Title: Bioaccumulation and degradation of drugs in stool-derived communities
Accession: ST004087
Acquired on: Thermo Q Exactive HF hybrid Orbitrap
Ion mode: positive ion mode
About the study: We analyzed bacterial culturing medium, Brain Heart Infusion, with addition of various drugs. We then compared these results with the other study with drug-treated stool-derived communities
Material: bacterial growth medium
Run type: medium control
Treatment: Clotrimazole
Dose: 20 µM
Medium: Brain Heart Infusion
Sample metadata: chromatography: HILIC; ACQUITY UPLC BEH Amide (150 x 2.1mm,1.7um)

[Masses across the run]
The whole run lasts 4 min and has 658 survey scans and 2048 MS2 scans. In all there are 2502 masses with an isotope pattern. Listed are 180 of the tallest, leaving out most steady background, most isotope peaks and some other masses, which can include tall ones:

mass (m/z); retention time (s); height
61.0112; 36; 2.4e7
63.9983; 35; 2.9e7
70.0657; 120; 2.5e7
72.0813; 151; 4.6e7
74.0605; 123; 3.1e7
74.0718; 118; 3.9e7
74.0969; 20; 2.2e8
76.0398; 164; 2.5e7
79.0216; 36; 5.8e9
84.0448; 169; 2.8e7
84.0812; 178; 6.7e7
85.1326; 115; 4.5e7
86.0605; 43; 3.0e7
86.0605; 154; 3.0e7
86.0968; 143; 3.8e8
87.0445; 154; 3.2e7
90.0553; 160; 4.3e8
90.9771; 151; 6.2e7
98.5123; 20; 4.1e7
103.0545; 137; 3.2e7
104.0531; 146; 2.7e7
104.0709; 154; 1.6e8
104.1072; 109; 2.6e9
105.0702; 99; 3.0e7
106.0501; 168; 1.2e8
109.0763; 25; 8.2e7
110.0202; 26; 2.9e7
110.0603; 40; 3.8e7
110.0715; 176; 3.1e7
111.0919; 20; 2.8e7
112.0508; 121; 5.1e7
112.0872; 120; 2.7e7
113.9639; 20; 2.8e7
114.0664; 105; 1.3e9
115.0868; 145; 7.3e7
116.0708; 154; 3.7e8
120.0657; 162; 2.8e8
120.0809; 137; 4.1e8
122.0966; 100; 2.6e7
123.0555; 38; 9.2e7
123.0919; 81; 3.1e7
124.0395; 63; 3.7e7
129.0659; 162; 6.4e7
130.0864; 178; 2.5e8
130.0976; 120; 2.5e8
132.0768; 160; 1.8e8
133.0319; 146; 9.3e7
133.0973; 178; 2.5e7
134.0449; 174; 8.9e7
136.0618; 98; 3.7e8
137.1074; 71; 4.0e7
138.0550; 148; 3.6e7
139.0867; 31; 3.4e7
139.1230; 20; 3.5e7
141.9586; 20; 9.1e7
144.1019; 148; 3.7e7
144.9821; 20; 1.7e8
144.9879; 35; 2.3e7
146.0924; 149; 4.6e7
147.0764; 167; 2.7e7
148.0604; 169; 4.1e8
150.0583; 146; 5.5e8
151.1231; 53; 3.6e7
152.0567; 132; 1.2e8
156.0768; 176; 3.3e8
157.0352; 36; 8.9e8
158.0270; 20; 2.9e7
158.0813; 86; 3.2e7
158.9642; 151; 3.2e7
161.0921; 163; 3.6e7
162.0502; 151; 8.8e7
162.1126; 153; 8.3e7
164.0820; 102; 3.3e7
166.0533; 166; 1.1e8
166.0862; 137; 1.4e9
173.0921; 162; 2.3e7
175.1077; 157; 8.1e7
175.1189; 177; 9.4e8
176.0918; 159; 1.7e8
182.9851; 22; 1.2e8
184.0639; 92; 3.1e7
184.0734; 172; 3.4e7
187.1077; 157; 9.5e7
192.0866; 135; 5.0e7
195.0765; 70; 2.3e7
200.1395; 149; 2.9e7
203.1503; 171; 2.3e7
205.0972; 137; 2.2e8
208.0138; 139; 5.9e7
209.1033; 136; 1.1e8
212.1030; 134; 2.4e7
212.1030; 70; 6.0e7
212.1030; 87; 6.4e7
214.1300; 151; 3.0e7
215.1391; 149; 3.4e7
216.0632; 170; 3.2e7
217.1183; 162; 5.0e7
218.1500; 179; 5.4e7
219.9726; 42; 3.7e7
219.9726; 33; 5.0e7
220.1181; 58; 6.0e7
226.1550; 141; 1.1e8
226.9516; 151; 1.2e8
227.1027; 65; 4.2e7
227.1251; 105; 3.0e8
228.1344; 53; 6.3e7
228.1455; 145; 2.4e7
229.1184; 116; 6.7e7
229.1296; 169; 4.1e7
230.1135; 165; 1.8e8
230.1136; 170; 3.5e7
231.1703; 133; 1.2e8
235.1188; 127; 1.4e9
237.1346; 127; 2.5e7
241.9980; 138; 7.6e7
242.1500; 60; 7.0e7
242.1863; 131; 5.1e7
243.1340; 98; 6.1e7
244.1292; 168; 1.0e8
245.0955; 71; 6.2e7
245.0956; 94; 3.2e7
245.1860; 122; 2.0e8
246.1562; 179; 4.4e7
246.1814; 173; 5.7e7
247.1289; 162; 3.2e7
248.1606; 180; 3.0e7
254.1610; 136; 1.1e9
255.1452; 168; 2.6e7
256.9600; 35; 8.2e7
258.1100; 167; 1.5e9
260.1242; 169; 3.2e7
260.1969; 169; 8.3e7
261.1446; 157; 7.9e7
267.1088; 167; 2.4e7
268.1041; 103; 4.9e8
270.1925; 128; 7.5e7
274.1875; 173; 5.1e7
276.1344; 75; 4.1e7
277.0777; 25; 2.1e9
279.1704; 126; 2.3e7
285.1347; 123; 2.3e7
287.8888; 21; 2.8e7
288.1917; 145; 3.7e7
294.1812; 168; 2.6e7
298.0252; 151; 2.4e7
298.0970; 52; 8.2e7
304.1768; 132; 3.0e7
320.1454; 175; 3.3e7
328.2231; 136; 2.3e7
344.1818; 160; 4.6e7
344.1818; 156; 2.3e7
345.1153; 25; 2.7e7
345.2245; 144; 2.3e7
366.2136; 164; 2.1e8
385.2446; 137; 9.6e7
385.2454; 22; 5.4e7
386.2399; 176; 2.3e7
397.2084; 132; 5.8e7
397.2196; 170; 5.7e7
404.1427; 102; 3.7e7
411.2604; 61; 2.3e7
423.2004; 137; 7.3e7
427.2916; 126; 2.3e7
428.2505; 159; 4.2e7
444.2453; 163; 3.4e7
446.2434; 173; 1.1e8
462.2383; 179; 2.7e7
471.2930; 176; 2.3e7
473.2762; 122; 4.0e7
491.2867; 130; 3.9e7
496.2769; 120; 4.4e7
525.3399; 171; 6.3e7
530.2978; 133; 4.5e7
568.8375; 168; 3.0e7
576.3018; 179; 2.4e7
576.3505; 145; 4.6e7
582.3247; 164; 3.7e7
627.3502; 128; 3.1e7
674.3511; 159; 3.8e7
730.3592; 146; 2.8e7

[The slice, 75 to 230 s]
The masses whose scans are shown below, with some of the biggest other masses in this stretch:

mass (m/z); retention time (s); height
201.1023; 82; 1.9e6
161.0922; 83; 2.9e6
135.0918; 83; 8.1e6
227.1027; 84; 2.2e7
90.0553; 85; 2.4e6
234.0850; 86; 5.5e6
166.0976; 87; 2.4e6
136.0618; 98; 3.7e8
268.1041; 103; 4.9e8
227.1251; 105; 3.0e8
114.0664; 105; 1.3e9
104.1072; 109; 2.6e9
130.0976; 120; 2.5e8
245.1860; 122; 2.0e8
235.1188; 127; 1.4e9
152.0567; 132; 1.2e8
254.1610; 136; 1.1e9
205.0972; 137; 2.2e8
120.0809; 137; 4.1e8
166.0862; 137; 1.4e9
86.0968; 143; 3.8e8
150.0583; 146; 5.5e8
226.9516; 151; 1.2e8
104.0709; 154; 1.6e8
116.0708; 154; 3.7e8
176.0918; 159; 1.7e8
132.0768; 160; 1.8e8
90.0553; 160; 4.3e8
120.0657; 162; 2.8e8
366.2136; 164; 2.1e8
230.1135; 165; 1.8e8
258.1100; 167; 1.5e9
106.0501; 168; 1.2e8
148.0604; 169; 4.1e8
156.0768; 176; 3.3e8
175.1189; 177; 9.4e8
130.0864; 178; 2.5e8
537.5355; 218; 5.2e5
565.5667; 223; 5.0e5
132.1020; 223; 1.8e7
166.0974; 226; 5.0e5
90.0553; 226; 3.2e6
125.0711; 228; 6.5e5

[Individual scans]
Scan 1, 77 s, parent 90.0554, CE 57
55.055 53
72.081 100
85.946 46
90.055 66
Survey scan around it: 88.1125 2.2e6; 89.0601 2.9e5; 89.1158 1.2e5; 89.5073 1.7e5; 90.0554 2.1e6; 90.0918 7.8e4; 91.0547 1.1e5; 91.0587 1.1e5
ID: Best ion formula, uncertain: C3H8NO2+. This scan alone may not settle the call. Some main peaks are unassigned, so the spectrum may be mixed.

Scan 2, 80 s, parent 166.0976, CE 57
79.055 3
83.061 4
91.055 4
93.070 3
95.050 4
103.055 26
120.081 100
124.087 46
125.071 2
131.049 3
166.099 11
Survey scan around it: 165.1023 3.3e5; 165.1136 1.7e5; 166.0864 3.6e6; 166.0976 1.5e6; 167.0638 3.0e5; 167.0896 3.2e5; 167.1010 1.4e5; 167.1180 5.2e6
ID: C8H12N3O+; most likely C8H11N3O as [M+H]+. No structure assigned. The spectrum may be mixed.

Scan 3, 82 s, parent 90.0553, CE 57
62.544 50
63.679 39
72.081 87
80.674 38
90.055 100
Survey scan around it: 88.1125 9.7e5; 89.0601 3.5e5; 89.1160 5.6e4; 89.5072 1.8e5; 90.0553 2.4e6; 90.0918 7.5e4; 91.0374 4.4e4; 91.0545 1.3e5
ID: Best ion formula, uncertain: C3H8NO2+. This scan alone may not settle the call. Some main peaks are unassigned, so the spectrum may be mixed.

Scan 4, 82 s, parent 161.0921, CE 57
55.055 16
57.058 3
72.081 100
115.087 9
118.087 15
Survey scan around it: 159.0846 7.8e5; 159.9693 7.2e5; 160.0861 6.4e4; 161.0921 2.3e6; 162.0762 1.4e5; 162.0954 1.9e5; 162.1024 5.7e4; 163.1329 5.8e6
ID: [M+H]+ of C6H12N2O3, probably N-carbamoyl-valine, CC(C)C(NC(N)=O)C(=O)O. Class: Carboxylic acids and derivatives.
Ranked candidates for C6H12N2O3 [M+H]+:
- N-carbamoyl-valine, CC(C)C(NC(N)=O)C(=O)O (0.80)
- none of these (0.20)
Peaks:
- 118.087 = C5H12NO2+ loss of HNCO
- 115.087 = C5H11N2O+ loss of CH2O2
- 72.081 = C4H10N+ valine immonium
- 55.055 = C4H7+ loss of C2H6N2O3

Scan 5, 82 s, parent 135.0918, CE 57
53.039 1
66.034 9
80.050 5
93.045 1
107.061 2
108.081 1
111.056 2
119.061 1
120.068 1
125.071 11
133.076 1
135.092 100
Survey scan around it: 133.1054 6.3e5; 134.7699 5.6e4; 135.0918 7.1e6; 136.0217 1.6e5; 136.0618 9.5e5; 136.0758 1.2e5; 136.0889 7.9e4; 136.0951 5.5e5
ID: Composition C8H11N2+; not identified further. May be an in-source fragment.
Peaks:
- 135.092 = C8H11N2+ precursor
- 120.068 = C7H8N2+•
- 119.061 = C7H7N2+ loss of CH4
- 108.081 = C7H10N+ loss of HCN
- 107.061 = C6H7N2+ loss of C2H4
- 93.045 = C5H5N2+ loss of C3H6
- 80.050 = C5H6N+ loss of C3H5N
- 66.034 = C4H4N+ loss of C4H7N
- 53.039 = C4H5+ loss of C4H6N2

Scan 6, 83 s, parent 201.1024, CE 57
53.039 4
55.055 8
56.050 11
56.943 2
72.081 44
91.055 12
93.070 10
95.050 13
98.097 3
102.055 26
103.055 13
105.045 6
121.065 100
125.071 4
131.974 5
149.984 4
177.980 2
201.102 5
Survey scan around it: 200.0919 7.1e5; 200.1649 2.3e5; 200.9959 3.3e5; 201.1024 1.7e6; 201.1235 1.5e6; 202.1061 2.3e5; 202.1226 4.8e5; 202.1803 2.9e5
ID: Best ion formula, uncertain: C12H13N2O+. The spectrum may be mixed.
Peaks:
- 201.102 = C12H13N2O+ precursor
- 125.071 = C6H9N2O+ loss of C6H4
- 121.065 = C8H9O+ loss of C4H4N2
- 105.045 = C6H5N2+ loss of C6H8O
- 103.055 = C8H7+ loss of C4H6N2O
- 95.050 = C6H7O+ loss of C6H6N2
- 93.070 = C7H9+ loss of C5H4N2O
- 91.055 = C7H7+ loss of C5H6N2O
- 56.050 = C3H6N+ loss of C9H7NO
- 55.055 = C4H7+ loss of C8H6N2O
- 53.039 = C4H5+ loss of C8H8N2O

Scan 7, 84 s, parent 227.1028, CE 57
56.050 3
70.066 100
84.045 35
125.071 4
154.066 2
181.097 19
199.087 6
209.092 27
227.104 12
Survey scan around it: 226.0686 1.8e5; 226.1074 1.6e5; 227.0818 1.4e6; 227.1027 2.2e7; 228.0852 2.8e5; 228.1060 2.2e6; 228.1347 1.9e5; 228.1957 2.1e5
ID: [M+H]+ of C10H14N2O4; a weak lead is Cyclo(Pro-Glu), O=C(O)CCC1NC(=O)C2CCCN2C1=O or something close to it. Class: Carboxylic acids and derivatives.
Peaks:
- 227.104 = C10H15N2O4+ precursor
- 209.092 = C10H13N2O3+ loss of H2O
- 181.097 = C9H13N2O2+ loss of CH2O2
- 84.045 = C4H6NO+ loss of C6H9NO3
- 70.066 = C4H8N+ loss of C6H7NO4

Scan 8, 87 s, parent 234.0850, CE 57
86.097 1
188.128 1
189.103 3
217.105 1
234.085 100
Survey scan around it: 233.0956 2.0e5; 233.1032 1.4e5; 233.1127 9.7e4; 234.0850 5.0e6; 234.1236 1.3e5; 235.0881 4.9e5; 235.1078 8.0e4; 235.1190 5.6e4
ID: Composition C9H13N3NaO3+; not identified further. Another ion of the same compound would help confirm this.

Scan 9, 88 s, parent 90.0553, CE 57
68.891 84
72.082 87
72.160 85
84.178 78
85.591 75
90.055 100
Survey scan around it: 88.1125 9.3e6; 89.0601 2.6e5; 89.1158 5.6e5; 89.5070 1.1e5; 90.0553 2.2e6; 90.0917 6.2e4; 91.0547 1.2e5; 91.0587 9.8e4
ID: Best ion formula, uncertain: C3H8NO2+. This scan alone may not settle the call. Some main peaks are unassigned, so the spectrum may be mixed.

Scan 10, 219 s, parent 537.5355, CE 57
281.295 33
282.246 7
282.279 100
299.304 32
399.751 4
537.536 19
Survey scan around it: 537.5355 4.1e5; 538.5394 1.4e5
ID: Likely N-[2-(hexadecanoylamino)ethyl]hexadecanamide, CCCCCCCCCCCCCCCC(=O)NCCNC(=O)CCCCCCCCCCCCCCC or a close isomer (C34H68N2O2, [M+H]+). Class: Fatty Acyls.
Peaks:
- 537.536 = C34H69N2O2+ precursor
- 282.279 = C18H36NO+

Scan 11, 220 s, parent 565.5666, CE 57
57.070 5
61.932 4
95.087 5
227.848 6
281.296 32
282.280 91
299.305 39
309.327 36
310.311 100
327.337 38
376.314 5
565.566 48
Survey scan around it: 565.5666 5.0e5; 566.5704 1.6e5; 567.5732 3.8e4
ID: Likely N-[2-(hexadecanoylamino)ethyl]octadecanamide, CCCCCCCCCCCCCCCCCC(=O)NCCNC(=O)CCCCCCCCCCCCCCC or a close isomer (C36H72N2O2, [M+H]+). Class: Fatty Acyls.
Peaks:
- 565.566 = C36H73N2O2+ precursor
- 310.311 = C20H40NO+
- 309.327 = C20H41N2+
- 282.280 = C18H36NO+
- 281.296 = C18H37N2+
- 57.070 = C4H9+

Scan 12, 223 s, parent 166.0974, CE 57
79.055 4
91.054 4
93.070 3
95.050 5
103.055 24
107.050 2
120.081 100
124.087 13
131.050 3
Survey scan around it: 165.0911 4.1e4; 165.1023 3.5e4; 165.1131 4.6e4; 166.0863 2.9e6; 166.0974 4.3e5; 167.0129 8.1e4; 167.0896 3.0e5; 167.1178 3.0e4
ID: C8H12N3O+; most likely C8H11N3O as [M+H]+. No structure assigned. The spectrum may be mixed.

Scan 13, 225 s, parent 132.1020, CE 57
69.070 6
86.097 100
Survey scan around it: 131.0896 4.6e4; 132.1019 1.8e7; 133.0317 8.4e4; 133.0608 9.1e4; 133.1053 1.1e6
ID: [M+H]+ of C6H13NO2; a weak lead is Isoleucine, CCC(C)C(N)C(=O)O or something close to it. Class: Carboxylic acids and derivatives.
Peaks:
- 86.097 = C5H12N+ loss of CH2O2
- 69.070 = C5H9+ loss of CH5NO2

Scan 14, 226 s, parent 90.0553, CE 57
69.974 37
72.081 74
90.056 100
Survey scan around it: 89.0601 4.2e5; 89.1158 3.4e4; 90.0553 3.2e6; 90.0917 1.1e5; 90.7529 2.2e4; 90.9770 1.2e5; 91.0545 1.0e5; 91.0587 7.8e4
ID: Composition C3H8NO2+; not identified further. This scan alone may not settle the call.

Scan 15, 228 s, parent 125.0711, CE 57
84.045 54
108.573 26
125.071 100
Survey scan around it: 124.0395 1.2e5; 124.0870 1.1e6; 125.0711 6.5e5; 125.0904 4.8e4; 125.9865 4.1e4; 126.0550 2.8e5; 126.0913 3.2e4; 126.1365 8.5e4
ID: Composition C6H9N2O+; not identified further. This scan alone may not settle the call.
Peaks:
- 125.071 = C6H9N2O+ precursor
- 84.045 = C4H6NO+ loss of C2H3N

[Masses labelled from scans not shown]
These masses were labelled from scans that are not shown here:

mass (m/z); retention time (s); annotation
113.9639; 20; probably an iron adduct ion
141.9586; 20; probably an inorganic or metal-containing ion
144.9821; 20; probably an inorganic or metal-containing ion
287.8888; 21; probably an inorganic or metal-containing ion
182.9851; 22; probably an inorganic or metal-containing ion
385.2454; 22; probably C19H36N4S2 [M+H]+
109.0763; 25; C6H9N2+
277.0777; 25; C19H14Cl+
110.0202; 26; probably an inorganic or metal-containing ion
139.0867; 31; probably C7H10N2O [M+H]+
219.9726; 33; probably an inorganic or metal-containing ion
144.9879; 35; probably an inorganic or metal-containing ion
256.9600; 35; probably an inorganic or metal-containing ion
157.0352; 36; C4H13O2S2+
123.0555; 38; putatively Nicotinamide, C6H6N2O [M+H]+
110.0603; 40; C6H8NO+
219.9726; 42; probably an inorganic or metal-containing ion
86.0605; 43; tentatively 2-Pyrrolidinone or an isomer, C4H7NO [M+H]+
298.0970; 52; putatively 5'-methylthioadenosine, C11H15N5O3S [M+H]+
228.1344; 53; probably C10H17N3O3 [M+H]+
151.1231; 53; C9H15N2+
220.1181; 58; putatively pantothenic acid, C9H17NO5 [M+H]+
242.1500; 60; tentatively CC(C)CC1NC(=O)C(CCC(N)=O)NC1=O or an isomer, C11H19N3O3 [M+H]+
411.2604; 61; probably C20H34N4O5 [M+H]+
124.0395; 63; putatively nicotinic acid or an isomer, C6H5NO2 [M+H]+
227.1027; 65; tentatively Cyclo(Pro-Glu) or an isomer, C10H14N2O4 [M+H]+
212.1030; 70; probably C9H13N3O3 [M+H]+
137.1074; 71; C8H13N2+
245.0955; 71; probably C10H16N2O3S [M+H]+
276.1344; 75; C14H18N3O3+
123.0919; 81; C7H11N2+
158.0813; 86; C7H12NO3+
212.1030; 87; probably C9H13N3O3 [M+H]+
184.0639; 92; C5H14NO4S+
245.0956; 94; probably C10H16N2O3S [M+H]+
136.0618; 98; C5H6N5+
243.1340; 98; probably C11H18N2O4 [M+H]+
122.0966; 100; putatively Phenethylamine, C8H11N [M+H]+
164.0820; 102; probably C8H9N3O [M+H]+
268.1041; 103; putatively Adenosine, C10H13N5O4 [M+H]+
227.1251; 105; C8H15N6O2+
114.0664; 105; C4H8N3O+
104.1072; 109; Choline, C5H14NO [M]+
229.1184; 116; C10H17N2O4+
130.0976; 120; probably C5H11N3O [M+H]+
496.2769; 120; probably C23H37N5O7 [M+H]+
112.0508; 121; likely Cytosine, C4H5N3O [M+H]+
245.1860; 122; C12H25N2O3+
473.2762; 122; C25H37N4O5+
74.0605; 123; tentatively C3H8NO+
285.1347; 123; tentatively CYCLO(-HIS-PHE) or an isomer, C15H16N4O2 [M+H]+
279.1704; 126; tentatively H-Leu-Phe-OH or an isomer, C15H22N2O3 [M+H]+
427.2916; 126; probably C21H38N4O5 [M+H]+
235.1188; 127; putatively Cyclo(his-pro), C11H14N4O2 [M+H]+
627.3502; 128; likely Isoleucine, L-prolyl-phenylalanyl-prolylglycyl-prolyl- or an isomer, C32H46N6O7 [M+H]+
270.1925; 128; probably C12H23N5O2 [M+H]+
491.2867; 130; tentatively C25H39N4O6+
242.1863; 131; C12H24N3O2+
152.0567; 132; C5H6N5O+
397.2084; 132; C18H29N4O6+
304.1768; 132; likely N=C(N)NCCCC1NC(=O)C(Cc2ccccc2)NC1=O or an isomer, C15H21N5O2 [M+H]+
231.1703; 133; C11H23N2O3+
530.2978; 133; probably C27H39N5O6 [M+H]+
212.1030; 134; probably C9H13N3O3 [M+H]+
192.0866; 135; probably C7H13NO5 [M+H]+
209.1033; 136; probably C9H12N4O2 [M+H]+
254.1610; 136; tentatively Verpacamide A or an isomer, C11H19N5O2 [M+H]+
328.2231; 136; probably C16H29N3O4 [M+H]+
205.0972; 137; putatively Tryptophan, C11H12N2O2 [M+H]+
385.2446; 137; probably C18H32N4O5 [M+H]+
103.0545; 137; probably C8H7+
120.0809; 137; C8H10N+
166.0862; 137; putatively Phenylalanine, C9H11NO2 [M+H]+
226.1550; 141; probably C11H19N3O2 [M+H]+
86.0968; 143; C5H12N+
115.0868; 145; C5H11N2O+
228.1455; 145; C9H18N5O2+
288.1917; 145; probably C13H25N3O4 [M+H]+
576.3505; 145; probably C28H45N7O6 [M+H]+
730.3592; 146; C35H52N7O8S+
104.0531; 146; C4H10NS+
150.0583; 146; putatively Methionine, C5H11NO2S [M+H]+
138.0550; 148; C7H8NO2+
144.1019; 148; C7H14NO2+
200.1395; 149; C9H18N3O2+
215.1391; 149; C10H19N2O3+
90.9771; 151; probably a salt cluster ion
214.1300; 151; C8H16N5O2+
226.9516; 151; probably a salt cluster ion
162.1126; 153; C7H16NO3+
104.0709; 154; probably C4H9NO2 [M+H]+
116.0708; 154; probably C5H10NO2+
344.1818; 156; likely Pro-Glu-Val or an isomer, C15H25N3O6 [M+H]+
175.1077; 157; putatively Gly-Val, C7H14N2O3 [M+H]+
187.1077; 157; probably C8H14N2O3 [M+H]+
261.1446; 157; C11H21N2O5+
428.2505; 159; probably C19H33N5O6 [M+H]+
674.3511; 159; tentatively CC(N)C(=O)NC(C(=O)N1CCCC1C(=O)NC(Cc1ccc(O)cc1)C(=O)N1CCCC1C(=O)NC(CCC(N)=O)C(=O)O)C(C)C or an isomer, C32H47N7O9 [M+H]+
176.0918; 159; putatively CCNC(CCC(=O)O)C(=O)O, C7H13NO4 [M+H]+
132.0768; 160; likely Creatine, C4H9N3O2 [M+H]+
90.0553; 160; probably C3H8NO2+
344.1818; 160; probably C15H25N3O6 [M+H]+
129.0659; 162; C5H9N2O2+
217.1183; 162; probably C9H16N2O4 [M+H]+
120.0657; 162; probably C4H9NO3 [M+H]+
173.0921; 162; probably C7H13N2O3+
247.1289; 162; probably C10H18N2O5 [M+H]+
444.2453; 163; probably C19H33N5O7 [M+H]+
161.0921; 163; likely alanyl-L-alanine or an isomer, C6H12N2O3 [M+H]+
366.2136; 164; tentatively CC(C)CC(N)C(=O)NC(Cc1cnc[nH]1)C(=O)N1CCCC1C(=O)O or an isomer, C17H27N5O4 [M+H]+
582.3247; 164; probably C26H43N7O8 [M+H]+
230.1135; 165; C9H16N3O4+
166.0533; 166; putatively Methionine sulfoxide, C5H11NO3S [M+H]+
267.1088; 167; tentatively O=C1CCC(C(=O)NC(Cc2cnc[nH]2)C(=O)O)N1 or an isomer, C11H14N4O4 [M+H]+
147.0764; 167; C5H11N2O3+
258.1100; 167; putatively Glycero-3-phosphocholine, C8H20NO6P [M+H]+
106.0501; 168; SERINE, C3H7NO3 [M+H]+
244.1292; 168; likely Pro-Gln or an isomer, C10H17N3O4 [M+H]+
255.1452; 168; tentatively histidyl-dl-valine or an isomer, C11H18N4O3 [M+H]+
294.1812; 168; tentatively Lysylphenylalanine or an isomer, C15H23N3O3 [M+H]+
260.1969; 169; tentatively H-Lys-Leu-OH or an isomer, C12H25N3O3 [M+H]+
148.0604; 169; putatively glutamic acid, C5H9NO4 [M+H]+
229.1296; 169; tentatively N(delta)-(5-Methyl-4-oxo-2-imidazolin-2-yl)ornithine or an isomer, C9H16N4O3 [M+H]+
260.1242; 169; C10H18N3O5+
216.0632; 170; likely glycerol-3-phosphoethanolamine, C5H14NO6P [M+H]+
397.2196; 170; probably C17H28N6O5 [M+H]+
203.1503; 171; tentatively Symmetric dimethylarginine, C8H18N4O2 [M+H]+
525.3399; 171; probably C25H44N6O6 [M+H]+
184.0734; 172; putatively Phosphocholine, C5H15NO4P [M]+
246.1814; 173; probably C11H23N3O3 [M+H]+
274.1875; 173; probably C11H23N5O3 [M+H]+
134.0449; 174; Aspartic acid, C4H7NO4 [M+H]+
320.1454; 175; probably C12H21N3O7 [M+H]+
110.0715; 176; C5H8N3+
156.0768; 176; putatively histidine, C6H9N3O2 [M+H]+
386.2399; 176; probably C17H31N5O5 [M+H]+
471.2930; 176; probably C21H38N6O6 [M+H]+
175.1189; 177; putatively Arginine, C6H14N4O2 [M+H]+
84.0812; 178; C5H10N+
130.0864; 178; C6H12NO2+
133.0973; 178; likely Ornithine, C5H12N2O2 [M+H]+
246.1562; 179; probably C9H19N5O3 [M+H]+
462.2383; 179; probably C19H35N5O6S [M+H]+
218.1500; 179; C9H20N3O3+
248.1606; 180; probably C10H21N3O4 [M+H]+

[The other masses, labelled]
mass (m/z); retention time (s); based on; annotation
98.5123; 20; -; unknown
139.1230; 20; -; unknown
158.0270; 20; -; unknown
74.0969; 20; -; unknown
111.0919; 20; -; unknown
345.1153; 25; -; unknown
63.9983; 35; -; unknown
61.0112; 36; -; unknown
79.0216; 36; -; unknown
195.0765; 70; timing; probably [M+H-NH3]+ of the molecule that gives 212.1030 (C9H13N3O3)
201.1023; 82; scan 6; tentatively C12H13N2O+ (the spectrum may be mixed)
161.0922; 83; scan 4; likely N-carbamoyl-valine, C6H12N2O3 [M+H]+
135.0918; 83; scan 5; C8H11N2+
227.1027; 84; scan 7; tentatively Cyclo(Pro-Glu) or an isomer, C10H14N2O4 [M+H]+
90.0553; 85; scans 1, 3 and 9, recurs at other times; tentatively C3H8NO2+ (the spectrum may be mixed) (perhaps background, or a peak's tail)
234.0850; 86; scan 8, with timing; probably [M+Na]+ of the molecule that gives 212.1030 (C9H13N3O3)
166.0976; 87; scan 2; probably C8H11N3O [M+H]+ (the spectrum may be mixed)
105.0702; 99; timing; probably [M+H-NH3]+ of the molecule that gives 122.0966 (putatively Phenethylamine)
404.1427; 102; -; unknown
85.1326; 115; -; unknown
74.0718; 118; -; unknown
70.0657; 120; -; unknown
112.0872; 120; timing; probably [M+H-H2O]+ of the molecule that gives 130.0976 (C5H11N3O)
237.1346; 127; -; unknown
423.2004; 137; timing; probably [M+K]+ of the molecule that gives 385.2446 (C18H32N4O5)
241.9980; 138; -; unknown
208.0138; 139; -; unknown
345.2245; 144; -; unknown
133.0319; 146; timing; probably [M+H-NH3]+ of the molecule that gives 150.0583 (putatively Methionine)
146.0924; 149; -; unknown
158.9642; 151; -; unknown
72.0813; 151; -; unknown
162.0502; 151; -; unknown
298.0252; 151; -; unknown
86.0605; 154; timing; probably [M+H-H2O]+ of the molecule that gives 104.0709 (C4H9NO2)
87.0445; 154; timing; probably [M+H-NH3]+ of the molecule that gives 104.0709 (C4H9NO2)
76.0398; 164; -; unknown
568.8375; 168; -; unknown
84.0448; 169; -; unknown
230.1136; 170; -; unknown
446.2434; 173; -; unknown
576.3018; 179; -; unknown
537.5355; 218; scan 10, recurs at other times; likely N-[2-(hexadecanoylamino)ethyl]hexadecanamide or an isomer, C34H68N2O2 [M+H]+, usually a lab contaminant (perhaps background, or a peak's tail)
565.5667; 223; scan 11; likely N-[2-(hexadecanoylamino)ethyl]octadecanamide or an isomer, C36H72N2O2 [M+H]+, usually a lab contaminant
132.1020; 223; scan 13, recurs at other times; tentatively Isoleucine or an isomer, C6H13NO2 [M+H]+ (perhaps background, or a peak's tail)
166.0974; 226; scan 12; probably C8H11N3O [M+H]+ (the spectrum may be mixed)
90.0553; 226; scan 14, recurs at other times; probably C3H8NO2+ (perhaps background, or a peak's tail)
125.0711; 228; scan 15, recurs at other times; probably C6H9N2O+ (perhaps background, or a peak's tail)

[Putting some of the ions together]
- At 70 s, 2 masses probably come from one molecule, C9H13N3O3: 212.1030 [M+H]+ and 195.0765 [M+H-NH3]+.
- At 87 s, 2 masses probably come from one molecule, C9H13N3O3: 212.1030 [M+H]+ and 234.0850 [M+Na]+.
- At 100 s, 2 masses probably come from one molecule, putatively Phenethylamine (C8H11N): 122.0966 [M+H]+ and 105.0702 [M+H-NH3]+.
- At 120 s, 2 masses probably come from one molecule, C5H11N3O: 130.0976 [M+H]+ and 112.0872 [M+H-H2O]+.
- At 137 s, 2 masses probably come from one molecule, C18H32N4O5: 385.2446 [M+H]+ and 423.2004 [M+K]+.
- At 146 s, 2 masses probably come from one molecule, putatively Methionine (C5H11NO2S): 150.0583 [M+H]+ and 133.0319 [M+H-NH3]+.
- At 154 s, 3 masses probably come from one molecule, C4H9NO2: 104.0709 [M+H]+, 86.0605 [M+H-H2O]+ and 87.0445 [M+H-NH3]+.